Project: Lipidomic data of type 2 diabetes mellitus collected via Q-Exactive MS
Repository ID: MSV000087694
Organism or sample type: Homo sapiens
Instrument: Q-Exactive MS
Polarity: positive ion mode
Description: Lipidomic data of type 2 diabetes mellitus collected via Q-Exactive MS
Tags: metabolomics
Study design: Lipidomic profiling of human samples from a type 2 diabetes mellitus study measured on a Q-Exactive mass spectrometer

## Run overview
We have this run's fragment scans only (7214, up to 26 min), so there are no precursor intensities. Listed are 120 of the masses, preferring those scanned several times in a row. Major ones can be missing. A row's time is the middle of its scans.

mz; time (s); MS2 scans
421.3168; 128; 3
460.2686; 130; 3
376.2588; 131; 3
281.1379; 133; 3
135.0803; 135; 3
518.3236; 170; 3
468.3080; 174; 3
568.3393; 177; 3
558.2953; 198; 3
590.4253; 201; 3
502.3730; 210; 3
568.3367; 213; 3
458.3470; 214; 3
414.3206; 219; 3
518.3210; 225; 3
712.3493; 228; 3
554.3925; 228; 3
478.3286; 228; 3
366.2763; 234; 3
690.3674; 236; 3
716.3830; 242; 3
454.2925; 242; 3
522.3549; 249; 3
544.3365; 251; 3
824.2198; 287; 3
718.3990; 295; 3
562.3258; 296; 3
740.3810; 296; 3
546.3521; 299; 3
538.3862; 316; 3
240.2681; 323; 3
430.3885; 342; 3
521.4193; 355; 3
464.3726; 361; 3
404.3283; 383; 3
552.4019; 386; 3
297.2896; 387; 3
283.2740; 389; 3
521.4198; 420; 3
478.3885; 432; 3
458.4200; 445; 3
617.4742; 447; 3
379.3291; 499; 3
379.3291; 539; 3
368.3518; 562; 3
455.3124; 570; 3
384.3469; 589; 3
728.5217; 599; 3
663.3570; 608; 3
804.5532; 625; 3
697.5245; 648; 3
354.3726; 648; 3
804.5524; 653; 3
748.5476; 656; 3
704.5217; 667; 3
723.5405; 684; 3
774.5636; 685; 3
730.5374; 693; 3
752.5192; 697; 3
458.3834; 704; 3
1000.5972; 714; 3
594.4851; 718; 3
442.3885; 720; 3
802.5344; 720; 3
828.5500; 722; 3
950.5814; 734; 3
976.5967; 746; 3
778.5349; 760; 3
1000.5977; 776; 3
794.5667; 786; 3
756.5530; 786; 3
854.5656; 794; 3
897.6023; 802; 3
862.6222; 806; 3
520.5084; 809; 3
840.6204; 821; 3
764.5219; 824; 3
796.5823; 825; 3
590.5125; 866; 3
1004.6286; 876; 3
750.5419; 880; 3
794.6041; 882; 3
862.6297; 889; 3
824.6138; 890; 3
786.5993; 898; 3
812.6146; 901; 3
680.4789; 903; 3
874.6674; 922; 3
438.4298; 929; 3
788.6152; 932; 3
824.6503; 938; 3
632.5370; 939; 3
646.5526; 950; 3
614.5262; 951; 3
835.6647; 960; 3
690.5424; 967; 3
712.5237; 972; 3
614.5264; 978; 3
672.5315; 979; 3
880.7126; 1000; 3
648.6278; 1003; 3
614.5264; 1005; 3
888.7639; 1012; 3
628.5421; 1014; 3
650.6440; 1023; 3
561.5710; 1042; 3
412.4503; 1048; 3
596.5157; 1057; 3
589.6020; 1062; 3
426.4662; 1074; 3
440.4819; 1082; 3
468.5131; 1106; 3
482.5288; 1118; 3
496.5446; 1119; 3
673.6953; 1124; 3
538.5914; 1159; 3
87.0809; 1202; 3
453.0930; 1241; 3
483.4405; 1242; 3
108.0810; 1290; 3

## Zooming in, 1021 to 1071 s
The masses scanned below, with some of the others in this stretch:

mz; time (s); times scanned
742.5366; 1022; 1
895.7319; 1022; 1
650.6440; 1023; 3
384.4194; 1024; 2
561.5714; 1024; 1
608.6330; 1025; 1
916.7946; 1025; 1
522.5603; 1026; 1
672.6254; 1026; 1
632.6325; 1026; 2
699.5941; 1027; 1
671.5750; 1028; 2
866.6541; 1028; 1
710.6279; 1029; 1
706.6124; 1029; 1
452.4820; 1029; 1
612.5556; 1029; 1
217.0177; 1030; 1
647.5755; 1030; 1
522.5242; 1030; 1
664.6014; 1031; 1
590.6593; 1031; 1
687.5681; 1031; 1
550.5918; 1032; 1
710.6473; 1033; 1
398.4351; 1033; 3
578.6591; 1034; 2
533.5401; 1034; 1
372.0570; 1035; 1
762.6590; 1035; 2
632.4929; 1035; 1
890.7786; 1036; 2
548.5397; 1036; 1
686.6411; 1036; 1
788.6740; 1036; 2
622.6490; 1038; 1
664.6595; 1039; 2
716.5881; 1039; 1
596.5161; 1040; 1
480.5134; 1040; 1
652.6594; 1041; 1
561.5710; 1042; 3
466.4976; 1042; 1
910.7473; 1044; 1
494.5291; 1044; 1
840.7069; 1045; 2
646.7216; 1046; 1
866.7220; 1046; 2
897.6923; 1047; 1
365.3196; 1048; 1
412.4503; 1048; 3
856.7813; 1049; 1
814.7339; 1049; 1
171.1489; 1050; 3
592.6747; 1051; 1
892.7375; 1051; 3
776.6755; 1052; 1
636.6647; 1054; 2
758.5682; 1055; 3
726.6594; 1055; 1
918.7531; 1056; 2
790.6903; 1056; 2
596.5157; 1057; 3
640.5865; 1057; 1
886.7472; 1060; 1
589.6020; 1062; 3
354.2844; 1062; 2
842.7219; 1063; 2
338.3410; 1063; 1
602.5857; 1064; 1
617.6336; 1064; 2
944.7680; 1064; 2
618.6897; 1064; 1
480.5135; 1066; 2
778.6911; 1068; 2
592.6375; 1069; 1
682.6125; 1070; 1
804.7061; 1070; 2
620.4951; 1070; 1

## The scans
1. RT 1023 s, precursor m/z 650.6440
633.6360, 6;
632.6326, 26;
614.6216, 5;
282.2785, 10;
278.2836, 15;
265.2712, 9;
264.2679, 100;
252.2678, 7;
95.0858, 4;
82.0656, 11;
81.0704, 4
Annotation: Fragments are those of a ceramide. Mass fits Cer 18:1;O2/24:0, C42H83NO3, as [M+H]+.
Annotated peaks:
- m/z 95.0858 C7H11+
- m/z 82.0656 C5H8N+
- m/z 81.0704 C6H9+

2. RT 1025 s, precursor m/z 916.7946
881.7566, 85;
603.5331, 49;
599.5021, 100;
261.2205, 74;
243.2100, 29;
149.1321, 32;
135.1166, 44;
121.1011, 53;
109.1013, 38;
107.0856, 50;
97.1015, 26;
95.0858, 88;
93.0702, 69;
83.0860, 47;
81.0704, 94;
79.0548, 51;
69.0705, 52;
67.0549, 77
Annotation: Composition C57H106NO7+; not identified further. (p = 0.91). Class: Glycerolipids.
Annotated peaks:
- m/z 149.1321 C11H17+
- m/z 135.1166 C10H15+
- m/z 121.1011 C9H13+
- m/z 109.1013 C8H13+
- m/z 107.0856 C8H11+
- m/z 97.1015 C7H13+
- m/z 95.0858 C7H11+
- m/z 93.0702 C7H9+
- m/z 83.0860 C6H11+
- m/z 81.0704 C6H9+
- m/z 79.0548 C6H7+
- m/z 69.0705 C5H9+
- m/z 67.0549 C5H7+

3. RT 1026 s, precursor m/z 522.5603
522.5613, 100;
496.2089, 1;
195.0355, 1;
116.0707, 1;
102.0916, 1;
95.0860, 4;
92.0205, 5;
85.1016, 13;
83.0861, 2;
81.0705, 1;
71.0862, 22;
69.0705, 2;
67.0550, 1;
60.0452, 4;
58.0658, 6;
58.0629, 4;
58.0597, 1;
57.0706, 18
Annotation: Likely formula C35H71NO ([M+H]+, ion C35H72NO+). A better scan would help confirm this. (p = 0.83).
Annotated peaks:
- m/z 522.5613 C35H72NO+ precursor
- m/z 102.0916 C5H12NO+
- m/z 95.0860 C7H11+
- m/z 85.1016 C6H13+
- m/z 83.0861 C6H11+
- m/z 81.0705 C6H9+
- m/z 71.0862 C5H11+
- m/z 69.0705 C5H9+
- m/z 67.0550 C5H7+
- m/z 60.0452 C2H6NO+
- m/z 58.0658 C3H8N+
- m/z 57.0706 C4H9+

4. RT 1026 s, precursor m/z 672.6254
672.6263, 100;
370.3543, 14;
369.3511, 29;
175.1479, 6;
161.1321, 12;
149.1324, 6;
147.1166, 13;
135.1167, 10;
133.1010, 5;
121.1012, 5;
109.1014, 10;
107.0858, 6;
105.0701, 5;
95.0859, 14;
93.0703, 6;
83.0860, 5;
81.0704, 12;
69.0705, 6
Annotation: Appears at about the same time as scan 1, and together they fit one molecule, C42H83NO3, as [M+H]+ there and [M+Na]+ here. From this scan alone: Small ions: 149.1324 C11H17+, 147.1166 C11H15+, 135.1167 C10H15+, 133.1010 C10H13+, 121.1012 C9H13+, 109.1014 C8H13+, 107.0858 C8H11+, 105.0701 C8H9+, 95.0859 C7H11+, 93.0703 C7H9+, 83.0860 C6H11+, 81.0704 C6H9+, 69.0705 C5H9+.

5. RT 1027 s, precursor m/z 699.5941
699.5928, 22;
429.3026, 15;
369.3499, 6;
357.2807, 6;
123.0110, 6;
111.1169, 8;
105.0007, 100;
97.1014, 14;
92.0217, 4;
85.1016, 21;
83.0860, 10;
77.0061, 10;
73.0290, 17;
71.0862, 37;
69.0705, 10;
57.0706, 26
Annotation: Likely formula C42H82O5S ([M+H]+, ion C42H83O5S+). (p = 0.87). Class: Carboxylic acids and derivatives.
Annotated peaks:
- m/z 699.5928 C42H83O5S+ precursor
- m/z 429.3026 C24H45O4S+
- m/z 357.2807 C24H37O2+
- m/z 123.0110 C3H7O3S+
- m/z 111.1169 C8H15+
- m/z 105.0007 C3H5O2S+
- m/z 97.1014 C7H13+
- m/z 85.1016 C6H13+
- m/z 83.0860 C6H11+
- m/z 77.0061 C2H5OS+
- m/z 73.0290 C3H5O2+
- m/z 71.0862 C5H11+
- m/z 69.0705 C5H9+
- m/z 57.0706 C4H9+

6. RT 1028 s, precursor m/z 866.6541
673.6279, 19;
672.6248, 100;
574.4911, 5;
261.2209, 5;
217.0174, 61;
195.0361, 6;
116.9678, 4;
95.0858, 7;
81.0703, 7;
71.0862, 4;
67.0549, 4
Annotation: Small ions: 95.0858 C7H11+, 81.0703 C6H9+.

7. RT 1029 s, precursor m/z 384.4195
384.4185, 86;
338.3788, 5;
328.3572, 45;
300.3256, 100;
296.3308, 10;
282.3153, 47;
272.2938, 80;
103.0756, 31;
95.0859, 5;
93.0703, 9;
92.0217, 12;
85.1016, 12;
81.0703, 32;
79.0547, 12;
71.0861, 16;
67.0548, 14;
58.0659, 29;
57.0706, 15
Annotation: Composition C25H54NO+; not identified further. (p = 0.93).
Annotated peaks:
- m/z 384.4185 C25H54NO+ precursor
- m/z 338.3788 C23H48N+ (loss of C2H6O)
- m/z 328.3572 C21H46NO+ (loss of C4H8)
- m/z 300.3256 C19H42NO+ (loss of C6H12)
- m/z 296.3308 C20H42N+ (loss of C5H12O)
- m/z 282.3153 C19H40N+
- m/z 95.0859 C7H11+
- m/z 85.1016 C6H13+
- m/z 81.0703 C6H9+
- m/z 71.0861 C5H11+
- m/z 67.0548 C5H7+
- m/z 58.0659 C3H8N+
- m/z 57.0706 C4H9+

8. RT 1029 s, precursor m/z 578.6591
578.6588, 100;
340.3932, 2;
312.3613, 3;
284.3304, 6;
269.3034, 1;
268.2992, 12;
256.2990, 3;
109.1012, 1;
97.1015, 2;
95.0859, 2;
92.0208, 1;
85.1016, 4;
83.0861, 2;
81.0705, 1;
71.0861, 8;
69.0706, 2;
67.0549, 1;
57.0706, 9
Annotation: Best ion formula, uncertain: C40H84N+. (p = 0.84). Class: Organonitrogen compounds.
Annotated peaks:
- m/z 578.6588 C40H84N+ precursor
- m/z 340.3932 C23H50N+
- m/z 97.1015 C7H13+
- m/z 85.1016 C6H13+
- m/z 83.0861 C6H11+
- m/z 71.0861 C5H11+
- m/z 69.0706 C5H9+
- m/z 57.0706 C4H9+

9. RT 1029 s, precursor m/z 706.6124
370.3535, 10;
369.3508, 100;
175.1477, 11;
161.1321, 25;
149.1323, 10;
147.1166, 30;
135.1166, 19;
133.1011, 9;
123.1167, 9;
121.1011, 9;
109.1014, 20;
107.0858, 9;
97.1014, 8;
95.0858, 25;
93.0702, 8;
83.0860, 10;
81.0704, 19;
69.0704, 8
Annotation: Composition C47H80NO3+; not identified further. (p = 0.98). Class: Steroids and steroid derivatives.
Annotated peaks:
- m/z 175.1477 C13H19+
- m/z 161.1321 C12H17+
- m/z 149.1323 C11H17+
- m/z 147.1166 C11H15+
- m/z 135.1166 C10H15+
- m/z 133.1011 C10H13+
- m/z 123.1167 C9H15+
- m/z 121.1011 C9H13+
- m/z 109.1014 C8H13+
- m/z 107.0858 C8H11+
- m/z 97.1014 C7H13+
- m/z 95.0858 C7H11+
- m/z 93.0702 C7H9+
- m/z 83.0860 C6H11+
- m/z 81.0704 C6H9+
- m/z 69.0704 C5H9+

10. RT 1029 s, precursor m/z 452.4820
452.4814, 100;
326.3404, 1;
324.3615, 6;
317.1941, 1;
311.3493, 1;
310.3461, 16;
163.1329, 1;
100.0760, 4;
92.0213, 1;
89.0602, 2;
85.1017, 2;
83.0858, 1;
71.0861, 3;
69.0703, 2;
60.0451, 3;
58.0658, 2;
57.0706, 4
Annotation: Best ion formula, uncertain: C30H62NO+.

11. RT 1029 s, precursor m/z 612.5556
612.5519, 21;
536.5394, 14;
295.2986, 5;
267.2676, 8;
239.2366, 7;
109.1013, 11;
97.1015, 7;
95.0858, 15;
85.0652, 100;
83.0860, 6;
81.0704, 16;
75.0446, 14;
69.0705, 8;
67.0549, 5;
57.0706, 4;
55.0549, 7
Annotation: Best ion formula, uncertain: C37H74NO5+.
Annotated peaks:
- m/z 612.5519 C37H74NO5+ precursor
- m/z 536.5394 C35H70NO2+ (loss of C2H4O3)
- m/z 239.2366 C16H31O+
- m/z 109.1013 C8H13+
- m/z 97.1015 C7H13+
- m/z 95.0858 C7H11+
- m/z 85.0652 C5H9O+
- m/z 83.0860 C6H11+
- m/z 81.0704 C6H9+
- m/z 75.0446 C3H7O2+
- m/z 69.0705 C5H9+
- m/z 67.0549 C5H7+
- m/z 57.0706 C4H9+
- m/z 55.0549 C4H7+

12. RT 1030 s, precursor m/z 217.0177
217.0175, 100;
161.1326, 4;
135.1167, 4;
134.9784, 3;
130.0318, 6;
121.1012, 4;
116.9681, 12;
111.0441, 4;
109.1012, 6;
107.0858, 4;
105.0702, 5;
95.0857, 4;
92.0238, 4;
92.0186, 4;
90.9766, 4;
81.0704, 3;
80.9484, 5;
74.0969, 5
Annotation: Likely inorganic or metal-containing ion. A better scan would help confirm this. (p = 0.78)

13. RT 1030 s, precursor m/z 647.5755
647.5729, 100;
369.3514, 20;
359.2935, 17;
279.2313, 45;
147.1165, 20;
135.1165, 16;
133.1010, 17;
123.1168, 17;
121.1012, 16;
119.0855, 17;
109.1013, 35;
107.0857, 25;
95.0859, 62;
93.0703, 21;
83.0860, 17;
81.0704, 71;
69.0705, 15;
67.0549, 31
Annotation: Small ions: 147.1165 C11H15+, 135.1165 C10H15+, 133.1010 C10H13+, 123.1168 C9H15+, 121.1012 C9H13+, 119.0855 C9H11+, 109.1013 C8H13+, 107.0857 C8H11+, 95.0859 C7H11+, 93.0703 C7H9+, 83.0860 C6H11+, 81.0704 C6H9+, 69.0705 C5H9+, 67.0549 C5H7+.

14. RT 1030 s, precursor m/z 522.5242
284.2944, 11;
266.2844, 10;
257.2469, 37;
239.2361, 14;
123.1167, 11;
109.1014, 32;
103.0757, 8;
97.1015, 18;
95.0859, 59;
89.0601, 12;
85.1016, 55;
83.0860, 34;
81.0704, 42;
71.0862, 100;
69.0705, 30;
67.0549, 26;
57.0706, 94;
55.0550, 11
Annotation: Likely formula C34H67NO2 ([M+H]+, ion C34H68NO2+). (p = 0.83).
Annotated peaks:
- m/z 284.2944 C18H38NO+
- m/z 266.2844 C18H36N+
- m/z 123.1167 C9H15+
- m/z 109.1014 C8H13+
- m/z 103.0757 C5H11O2+
- m/z 97.1015 C7H13+
- m/z 95.0859 C7H11+
- m/z 85.1016 C6H13+
- m/z 83.0860 C6H11+
- m/z 81.0704 C6H9+
- m/z 71.0862 C5H11+
- m/z 69.0705 C5H9+
- m/z 67.0549 C5H7+
- m/z 57.0706 C4H9+
- m/z 55.0550 C4H7+

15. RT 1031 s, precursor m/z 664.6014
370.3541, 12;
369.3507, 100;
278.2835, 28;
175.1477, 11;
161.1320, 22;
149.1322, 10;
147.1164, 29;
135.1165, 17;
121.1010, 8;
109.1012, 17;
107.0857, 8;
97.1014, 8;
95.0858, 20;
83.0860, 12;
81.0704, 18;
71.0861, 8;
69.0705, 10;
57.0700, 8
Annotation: CE 18:3, C45H74O2, [M+NH4]+; cholesteryl ester by its class-specific fragments.
Annotated peaks:
- m/z 175.1477 C13H19+
- m/z 161.1320 C12H17+
- m/z 149.1322 C11H17+
- m/z 147.1164 C11H15+
- m/z 135.1165 C10H15+
- m/z 121.1010 C9H13+
- m/z 109.1012 C8H13+
- m/z 107.0857 C8H11+
- m/z 97.1014 C7H13+
- m/z 95.0858 C7H11+
- m/z 83.0860 C6H11+
- m/z 81.0704 C6H9+
- m/z 71.0861 C5H11+
- m/z 69.0705 C5H9+
- m/z 57.0700 C4H9+

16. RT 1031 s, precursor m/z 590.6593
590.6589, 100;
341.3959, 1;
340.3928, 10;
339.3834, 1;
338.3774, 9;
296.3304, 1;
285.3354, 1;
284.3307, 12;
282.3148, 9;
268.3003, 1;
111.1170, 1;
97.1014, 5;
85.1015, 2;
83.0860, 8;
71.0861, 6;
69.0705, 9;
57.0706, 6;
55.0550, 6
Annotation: Likely formula C41H84N ([M]+, ion C41H84N+). (p = 0.73). Class: Organonitrogen compounds.
Candidates for C41H84N [M]+, with the chance of each:
- [(Z)-docos-13-enyl]-heptadecyl-dimethylazanium, CCCCCCCCC=CCCCCCCCCCCCC[N+](C)(C)CCCCCCCCCCCCCCCCC 0.21
- other 0.79
Annotated peaks:
- m/z 590.6589 C41H84N+ precursor
- m/z 284.3307 C19H42N+
- m/z 268.3003 C18H38N+
- m/z 111.1170 C8H15+
- m/z 97.1014 C7H13+
- m/z 85.1015 C6H13+
- m/z 83.0860 C6H11+
- m/z 71.0861 C5H11+
- m/z 69.0705 C5H9+
- m/z 57.0706 C4H9+
- m/z 55.0550 C4H7+

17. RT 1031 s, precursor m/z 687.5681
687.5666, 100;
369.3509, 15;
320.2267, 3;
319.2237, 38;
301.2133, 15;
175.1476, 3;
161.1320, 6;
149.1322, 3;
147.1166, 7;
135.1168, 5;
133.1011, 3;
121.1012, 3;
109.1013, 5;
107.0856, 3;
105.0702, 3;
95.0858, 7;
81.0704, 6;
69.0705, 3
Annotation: Best ion formula, uncertain: C45H76NaO3+. (p = 0.76).
Annotated peaks:
- m/z 687.5666 C45H76NaO3+ precursor
- m/z 301.2133 C18H30NaO2+
- m/z 175.1476 C13H19+
- m/z 161.1320 C12H17+
- m/z 149.1322 C11H17+
- m/z 147.1166 C11H15+
- m/z 135.1168 C10H15+
- m/z 133.1011 C10H13+
- m/z 121.1012 C9H13+
- m/z 109.1013 C8H13+
- m/z 107.0856 C8H11+
- m/z 105.0702 C8H9+
- m/z 95.0858 C7H11+
- m/z 81.0704 C6H9+
- m/z 69.0705 C5H9+

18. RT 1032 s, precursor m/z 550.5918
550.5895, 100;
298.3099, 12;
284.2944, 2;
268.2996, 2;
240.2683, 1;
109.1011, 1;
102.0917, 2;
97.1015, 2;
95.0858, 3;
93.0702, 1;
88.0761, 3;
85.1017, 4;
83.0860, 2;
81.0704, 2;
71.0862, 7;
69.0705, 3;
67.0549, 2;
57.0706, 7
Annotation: Small ions: 109.1011 C8H13+, 102.0917 C5H12NO+, 97.1015 C7H13+, 95.0858 C7H11+, 93.0702 C7H9+, 88.0761 C4H10NO+, 85.1017 C6H13+, 83.0860 C6H11+, 81.0704 C6H9+, 71.0862 C5H11+, 69.0705 C5H9+, 67.0549 C5H7+.

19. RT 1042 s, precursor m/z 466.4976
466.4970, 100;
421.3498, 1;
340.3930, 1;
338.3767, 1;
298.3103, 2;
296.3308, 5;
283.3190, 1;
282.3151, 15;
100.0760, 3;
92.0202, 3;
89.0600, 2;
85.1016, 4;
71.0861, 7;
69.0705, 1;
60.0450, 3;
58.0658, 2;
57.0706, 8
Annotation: Composition C31H64NO+; not identified further. (p = 0.92).
Annotated peaks:
- m/z 466.4970 C31H64NO+ precursor
- m/z 298.3103 C19H40NO+
- m/z 296.3308 C20H42N+
- m/z 282.3151 C19H40N+
- m/z 100.0760 C5H10NO+
- m/z 85.1016 C6H13+
- m/z 71.0861 C5H11+
- m/z 69.0705 C5H9+
- m/z 60.0450 C2H6NO+
- m/z 58.0658 C3H8N+
- m/z 57.0706 C4H9+

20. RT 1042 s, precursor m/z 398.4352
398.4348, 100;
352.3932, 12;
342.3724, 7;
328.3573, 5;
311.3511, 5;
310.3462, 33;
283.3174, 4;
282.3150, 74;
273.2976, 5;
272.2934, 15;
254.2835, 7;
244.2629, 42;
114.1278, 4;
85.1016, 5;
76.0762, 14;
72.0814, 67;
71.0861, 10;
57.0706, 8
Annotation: Composition C26H56NO+; not identified further. (p = 0.96).
Annotated peaks:
- m/z 398.4348 C26H56NO+ precursor
- m/z 352.3932 C24H50N+ (loss of C2H6O)
- m/z 342.3724 C22H48NO+ (loss of C4H8)
- m/z 328.3573 C21H46NO+ (loss of C5H10)
- m/z 282.3150 C19H40N+
- m/z 114.1278 C7H16N+
- m/z 85.1016 C6H13+
- m/z 76.0762 C3H10NO+
- m/z 72.0814 C4H10N+
- m/z 71.0861 C5H11+
- m/z 57.0706 C4H9+

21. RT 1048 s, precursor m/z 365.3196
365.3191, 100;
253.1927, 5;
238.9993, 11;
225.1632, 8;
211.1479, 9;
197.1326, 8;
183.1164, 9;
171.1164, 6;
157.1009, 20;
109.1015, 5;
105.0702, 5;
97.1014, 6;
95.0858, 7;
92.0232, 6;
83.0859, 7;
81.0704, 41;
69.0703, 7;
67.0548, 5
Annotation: Likely formula C27H44O2 ([M+H-2H2O]+, ion C27H41+). (p = 0.81). Class: Steroids and steroid derivatives.
Annotated peaks:
- m/z 365.3191 C27H41+ precursor
- m/z 225.1632 C17H21+
- m/z 211.1479 C16H19+
- m/z 197.1326 C15H17+
- m/z 183.1164 C14H15+
- m/z 171.1164 C13H15+
- m/z 157.1009 C12H13+
- m/z 109.1015 C8H13+
- m/z 105.0702 C8H9+
- m/z 97.1014 C7H13+
- m/z 95.0858 C7H11+
- m/z 83.0859 C6H11+
- m/z 81.0704 C6H9+
- m/z 69.0703 C5H9+
- m/z 67.0548 C5H7+

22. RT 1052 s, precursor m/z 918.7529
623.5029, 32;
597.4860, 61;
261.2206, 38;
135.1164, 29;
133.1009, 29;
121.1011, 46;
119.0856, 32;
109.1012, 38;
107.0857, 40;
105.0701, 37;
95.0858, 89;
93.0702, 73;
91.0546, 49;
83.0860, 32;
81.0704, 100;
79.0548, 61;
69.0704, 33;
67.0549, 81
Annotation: Level 3: TG 56:9 | C59H96O6 | [M+NH4]+. Only the total of carbons and double bonds is known.
Annotated peaks:
- m/z 623.5029 C41H67O4+
- m/z 135.1164 C10H15+
- m/z 133.1009 C10H13+
- m/z 121.1011 C9H13+
- m/z 119.0856 C9H11+
- m/z 109.1012 C8H13+
- m/z 107.0857 C8H11+
- m/z 105.0701 C8H9+
- m/z 95.0858 C7H11+
- m/z 93.0702 C7H9+
- m/z 91.0546 C7H7+
- m/z 83.0860 C6H11+
- m/z 81.0704 C6H9+
- m/z 79.0548 C6H7+
- m/z 69.0704 C5H9+
- m/z 67.0549 C5H7+

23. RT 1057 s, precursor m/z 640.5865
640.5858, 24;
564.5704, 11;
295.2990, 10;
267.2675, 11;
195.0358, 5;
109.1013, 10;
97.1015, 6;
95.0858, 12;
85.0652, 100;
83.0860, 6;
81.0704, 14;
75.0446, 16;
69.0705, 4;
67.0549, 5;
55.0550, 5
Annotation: Best ion formula, uncertain: C39H78NO5+. (p = 0.59).
Annotated peaks:
- m/z 640.5858 C39H78NO5+ precursor
- m/z 564.5704 C37H74NO2+ (loss of C2H4O3)
- m/z 109.1013 C8H13+
- m/z 97.1015 C7H13+
- m/z 95.0858 C7H11+
- m/z 85.0652 C5H9O+
- m/z 83.0860 C6H11+
- m/z 81.0704 C6H9+
- m/z 75.0446 C3H7O2+
- m/z 69.0705 C5H9+
- m/z 67.0549 C5H7+
- m/z 55.0550 C4H7+

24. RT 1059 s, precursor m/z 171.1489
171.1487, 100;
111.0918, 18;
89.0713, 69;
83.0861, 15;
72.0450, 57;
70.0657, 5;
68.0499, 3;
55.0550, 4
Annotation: Likely formula C9H18N2O ([M+H]+, ion C9H19N2O+). (p = 0.92).
Candidates for C9H18N2O [M+H]+, with the chance of each:
- 3-Cyclohexyl-1,1-dimethylurea, CN(C)C(=O)NC1CCCCC1 0.28
- other 0.72
Annotated peaks:
- m/z 171.1487 C9H19N2O+ precursor
- m/z 111.0918 C6H11N2+ (loss of C3H8O)
- m/z 89.0713 C3H9N2O+ (loss of C6H10)
- m/z 83.0861 C6H11+ (loss of C3H8N2O)
- m/z 72.0450 C3H6NO+ (loss of C6H13N)
- m/z 70.0657 C4H8N+
- m/z 68.0499 C4H6N+
- m/z 55.0550 C4H7+

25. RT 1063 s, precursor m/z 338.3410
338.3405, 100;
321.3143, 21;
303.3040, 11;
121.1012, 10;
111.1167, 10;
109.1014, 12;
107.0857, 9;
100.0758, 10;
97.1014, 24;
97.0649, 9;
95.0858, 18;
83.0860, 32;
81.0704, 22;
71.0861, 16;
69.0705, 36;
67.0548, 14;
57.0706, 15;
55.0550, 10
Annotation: Composition C22H44NO+; not identified further. Possibly formed in the source. (p = 1.00).
Annotated peaks:
- m/z 338.3405 C22H44NO+ precursor
- m/z 121.1012 C9H13+
- m/z 111.1167 C8H15+
- m/z 109.1014 C8H13+
- m/z 107.0857 C8H11+
- m/z 100.0758 C5H10NO+
- m/z 97.1014 C7H13+
- m/z 97.0649 C6H9O+
- m/z 95.0858 C7H11+
- m/z 83.0860 C6H11+
- m/z 81.0704 C6H9+
- m/z 71.0861 C5H11+
- m/z 69.0705 C5H9+
- m/z 67.0548 C5H7+
- m/z 57.0706 C4H9+
- m/z 55.0550 C4H7+

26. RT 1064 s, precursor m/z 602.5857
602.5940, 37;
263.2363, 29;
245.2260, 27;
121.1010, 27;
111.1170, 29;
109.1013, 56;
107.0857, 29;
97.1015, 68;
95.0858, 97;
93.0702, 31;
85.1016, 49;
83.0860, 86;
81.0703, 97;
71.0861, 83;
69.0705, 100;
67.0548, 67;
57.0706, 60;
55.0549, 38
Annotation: Formula candidates: C40H76NO2+, score 0.82. Assuming C40H76NO2+: fragments: 245.2260 C18H29+, 121.1010 C9H13+, 111.1170 C8H15+, 109.1013 C8H13+, 107.0857 C8H11+, 97.1015 C7H13+, 95.0858 C7H11+, 93.0702 C7H9+, 85.1016 C6H13+, 83.0860 C6H11+, 81.0703 C6H9+, 71.0861 C5H11+, 69.0705 C5H9+, 67.0548 C5H7+, 57.0706 C4H9+, 55.0549 C4H7+.

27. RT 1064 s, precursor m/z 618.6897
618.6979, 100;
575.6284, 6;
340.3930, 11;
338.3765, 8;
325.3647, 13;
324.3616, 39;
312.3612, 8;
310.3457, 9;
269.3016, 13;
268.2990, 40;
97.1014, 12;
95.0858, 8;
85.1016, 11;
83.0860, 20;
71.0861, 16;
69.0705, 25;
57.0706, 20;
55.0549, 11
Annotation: Small ions: 97.1014 C7H13+, 95.0858 C7H11+, 85.1016 C6H13+, 83.0860 C6H11+, 71.0861 C5H11+, 69.0705 C5H9+.

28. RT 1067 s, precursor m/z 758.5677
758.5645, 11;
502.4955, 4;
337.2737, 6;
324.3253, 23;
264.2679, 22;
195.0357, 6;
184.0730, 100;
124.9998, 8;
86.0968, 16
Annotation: Level 3: PC 34:2 | C42H80NO8P | [M+H]+.
Annotated peaks:
- m/z 758.5645 C42H81NO8P+ precursor
- m/z 337.2737 C21H37O3+
- m/z 184.0730 C5H15NO4P+
- m/z 124.9998 C2H6O4P+
- m/z 86.0968 C5H12N+

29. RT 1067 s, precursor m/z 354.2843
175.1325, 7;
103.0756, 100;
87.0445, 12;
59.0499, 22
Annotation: Likely formula C17H36O6 ([M+NH4]+, ion C17H40NO6+). (p = 0.95). Class: Organooxygen compounds.
Candidates for C17H36O6 [M+NH4]+, with the chance of each:
- CCCCOCCOCCOCOCCOCCOCCCC 0.42
- other 0.58
Annotated peaks:
- m/z 175.1325 C9H19O3+
- m/z 103.0756 C5H11O2+
- m/z 87.0445 C4H7O2+
- m/z 59.0499 C3H7O+

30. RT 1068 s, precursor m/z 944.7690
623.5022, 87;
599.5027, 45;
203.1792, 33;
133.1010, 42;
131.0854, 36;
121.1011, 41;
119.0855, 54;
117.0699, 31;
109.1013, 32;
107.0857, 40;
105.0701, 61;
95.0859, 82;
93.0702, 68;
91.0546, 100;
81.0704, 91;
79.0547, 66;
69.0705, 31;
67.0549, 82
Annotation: triacylglycerol; TG 58:10; C61H98O6; [M+NH4]+.
Annotated peaks:
- m/z 599.5027 C39H67O4+
- m/z 203.1792 C15H23+
- m/z 133.1010 C10H13+
- m/z 131.0854 C10H11+
- m/z 121.1011 C9H13+
- m/z 119.0855 C9H11+
- m/z 117.0699 C9H9+
- m/z 109.1013 C8H13+
- m/z 107.0857 C8H11+
- m/z 105.0701 C8H9+
- m/z 95.0859 C7H11+
- m/z 93.0702 C7H9+
- m/z 91.0546 C7H7+
- m/z 81.0704 C6H9+
- m/z 79.0547 C6H7+
- m/z 69.0705 C5H9+
- m/z 67.0549 C5H7+

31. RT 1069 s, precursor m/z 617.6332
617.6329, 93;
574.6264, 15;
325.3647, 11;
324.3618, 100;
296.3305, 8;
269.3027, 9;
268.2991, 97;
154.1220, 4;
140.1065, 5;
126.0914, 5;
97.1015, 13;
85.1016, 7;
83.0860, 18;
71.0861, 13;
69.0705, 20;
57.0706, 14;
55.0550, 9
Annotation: Best ion formula, uncertain: C41H81N2O+.

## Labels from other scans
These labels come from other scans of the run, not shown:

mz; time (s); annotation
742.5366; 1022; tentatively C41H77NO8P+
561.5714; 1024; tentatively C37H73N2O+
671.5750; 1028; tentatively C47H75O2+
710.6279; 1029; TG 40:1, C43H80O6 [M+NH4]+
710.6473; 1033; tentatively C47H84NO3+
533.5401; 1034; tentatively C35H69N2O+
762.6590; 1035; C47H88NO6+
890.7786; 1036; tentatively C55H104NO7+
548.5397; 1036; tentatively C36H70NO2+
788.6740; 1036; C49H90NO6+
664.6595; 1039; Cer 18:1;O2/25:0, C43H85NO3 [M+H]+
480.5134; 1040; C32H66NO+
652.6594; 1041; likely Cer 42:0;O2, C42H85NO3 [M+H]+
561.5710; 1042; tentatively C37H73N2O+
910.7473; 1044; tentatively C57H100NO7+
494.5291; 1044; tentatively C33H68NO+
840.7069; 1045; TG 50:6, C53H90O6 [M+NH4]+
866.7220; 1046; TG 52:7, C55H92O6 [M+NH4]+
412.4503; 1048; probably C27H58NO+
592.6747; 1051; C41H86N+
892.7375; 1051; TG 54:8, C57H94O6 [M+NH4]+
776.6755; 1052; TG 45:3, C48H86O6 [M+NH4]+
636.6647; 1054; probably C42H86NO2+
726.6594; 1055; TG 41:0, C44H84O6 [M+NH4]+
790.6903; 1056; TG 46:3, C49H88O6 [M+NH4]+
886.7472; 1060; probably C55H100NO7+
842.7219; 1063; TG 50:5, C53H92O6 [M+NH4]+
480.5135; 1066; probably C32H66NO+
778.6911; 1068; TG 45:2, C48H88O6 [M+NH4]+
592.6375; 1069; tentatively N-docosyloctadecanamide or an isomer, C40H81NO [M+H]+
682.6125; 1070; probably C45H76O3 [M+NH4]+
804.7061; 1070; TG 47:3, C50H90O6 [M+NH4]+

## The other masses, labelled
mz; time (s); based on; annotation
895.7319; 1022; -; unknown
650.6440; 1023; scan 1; Cer 18:1;O2/24:0, C42H83NO3 [M+H]+
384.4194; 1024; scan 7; C25H54NO+
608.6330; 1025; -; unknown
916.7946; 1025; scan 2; C57H106NO7+
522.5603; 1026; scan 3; probably C35H71NO [M+H]+
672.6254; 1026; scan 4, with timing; probably [M+Na]+ of the molecule that gives 650.6440 (Cer 18:1;O2/24:0)
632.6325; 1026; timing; probably [M+H-H2O]+ of the molecule that gives 650.6440 (Cer 18:1;O2/24:0)
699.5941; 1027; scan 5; probably C42H82O5S [M+H]+
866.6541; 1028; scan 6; unknown
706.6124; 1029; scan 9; C47H80NO3+
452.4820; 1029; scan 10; tentatively C30H62NO+
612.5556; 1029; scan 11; tentatively C37H74NO5+
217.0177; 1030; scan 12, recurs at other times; probably an inorganic or metal-containing ion (perhaps background, or a peak's tail)
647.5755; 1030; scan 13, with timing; probably [M+H]+ of the molecule that gives 664.6014 (CE 18:3)
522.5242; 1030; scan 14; probably C34H67NO2 [M+H]+
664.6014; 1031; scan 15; CE 18:3, C45H74O2 [M+NH4]+
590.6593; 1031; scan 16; probably C41H84N [M]+
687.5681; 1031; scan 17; tentatively C45H76NaO3+
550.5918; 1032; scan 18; unknown
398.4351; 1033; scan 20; C26H56NO+
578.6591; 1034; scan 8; tentatively C40H84N+
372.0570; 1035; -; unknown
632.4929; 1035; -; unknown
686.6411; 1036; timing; probably [M+Na]+ of the molecule that gives 664.6595 (Cer 18:1;O2/25:0)
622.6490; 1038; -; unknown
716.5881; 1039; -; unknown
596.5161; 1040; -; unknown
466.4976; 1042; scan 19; C31H64NO+
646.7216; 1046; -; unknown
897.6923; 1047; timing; probably [M+Na]+ of the molecule that gives 892.7375 (TG 54:8)
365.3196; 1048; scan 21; probably C27H44O2 [M+H-2H2O]+
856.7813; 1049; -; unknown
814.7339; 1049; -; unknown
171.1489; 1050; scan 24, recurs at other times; probably C9H18N2O [M+H]+ (perhaps background, or a peak's tail)
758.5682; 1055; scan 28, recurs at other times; PC 34:2, C42H80NO8P [M+H]+ (perhaps background, or a peak's tail)
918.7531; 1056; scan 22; TG 56:9, C59H96O6 [M+NH4]+
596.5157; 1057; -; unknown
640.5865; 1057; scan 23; tentatively C39H78NO5+
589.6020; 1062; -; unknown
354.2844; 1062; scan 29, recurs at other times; probably C17H36O6 [M+NH4]+ (perhaps background, or a peak's tail)
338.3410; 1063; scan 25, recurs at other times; C22H44NO+ (perhaps background, or a peak's tail)
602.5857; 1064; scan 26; unknown
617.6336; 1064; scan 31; tentatively C41H81N2O+
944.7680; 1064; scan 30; TG 58:10, C61H98O6 [M+NH4]+
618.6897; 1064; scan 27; unknown
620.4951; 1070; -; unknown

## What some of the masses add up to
- At 1023 s, 3 masses probably come from one molecule, Cer 18:1;O2/24:0 (C42H83NO3): 650.6440 [M+H]+, 672.6254 [M+Na]+ and 632.6325 [M+H-H2O]+.
- At 1031 s, 2 masses probably come from one molecule, CE 18:3 (C45H74O2): 664.6014 [M+NH4]+ and 647.5755 [M+H]+.
- At 1039 s, 2 masses probably come from one molecule, Cer 18:1;O2/25:0 (C43H85NO3): 664.6595 [M+H]+ and 686.6411 [M+Na]+.
- At 1051 s, 2 masses probably come from one molecule, TG 54:8 (C57H94O6): 892.7375 [M+NH4]+ and 897.6923 [M+Na]+.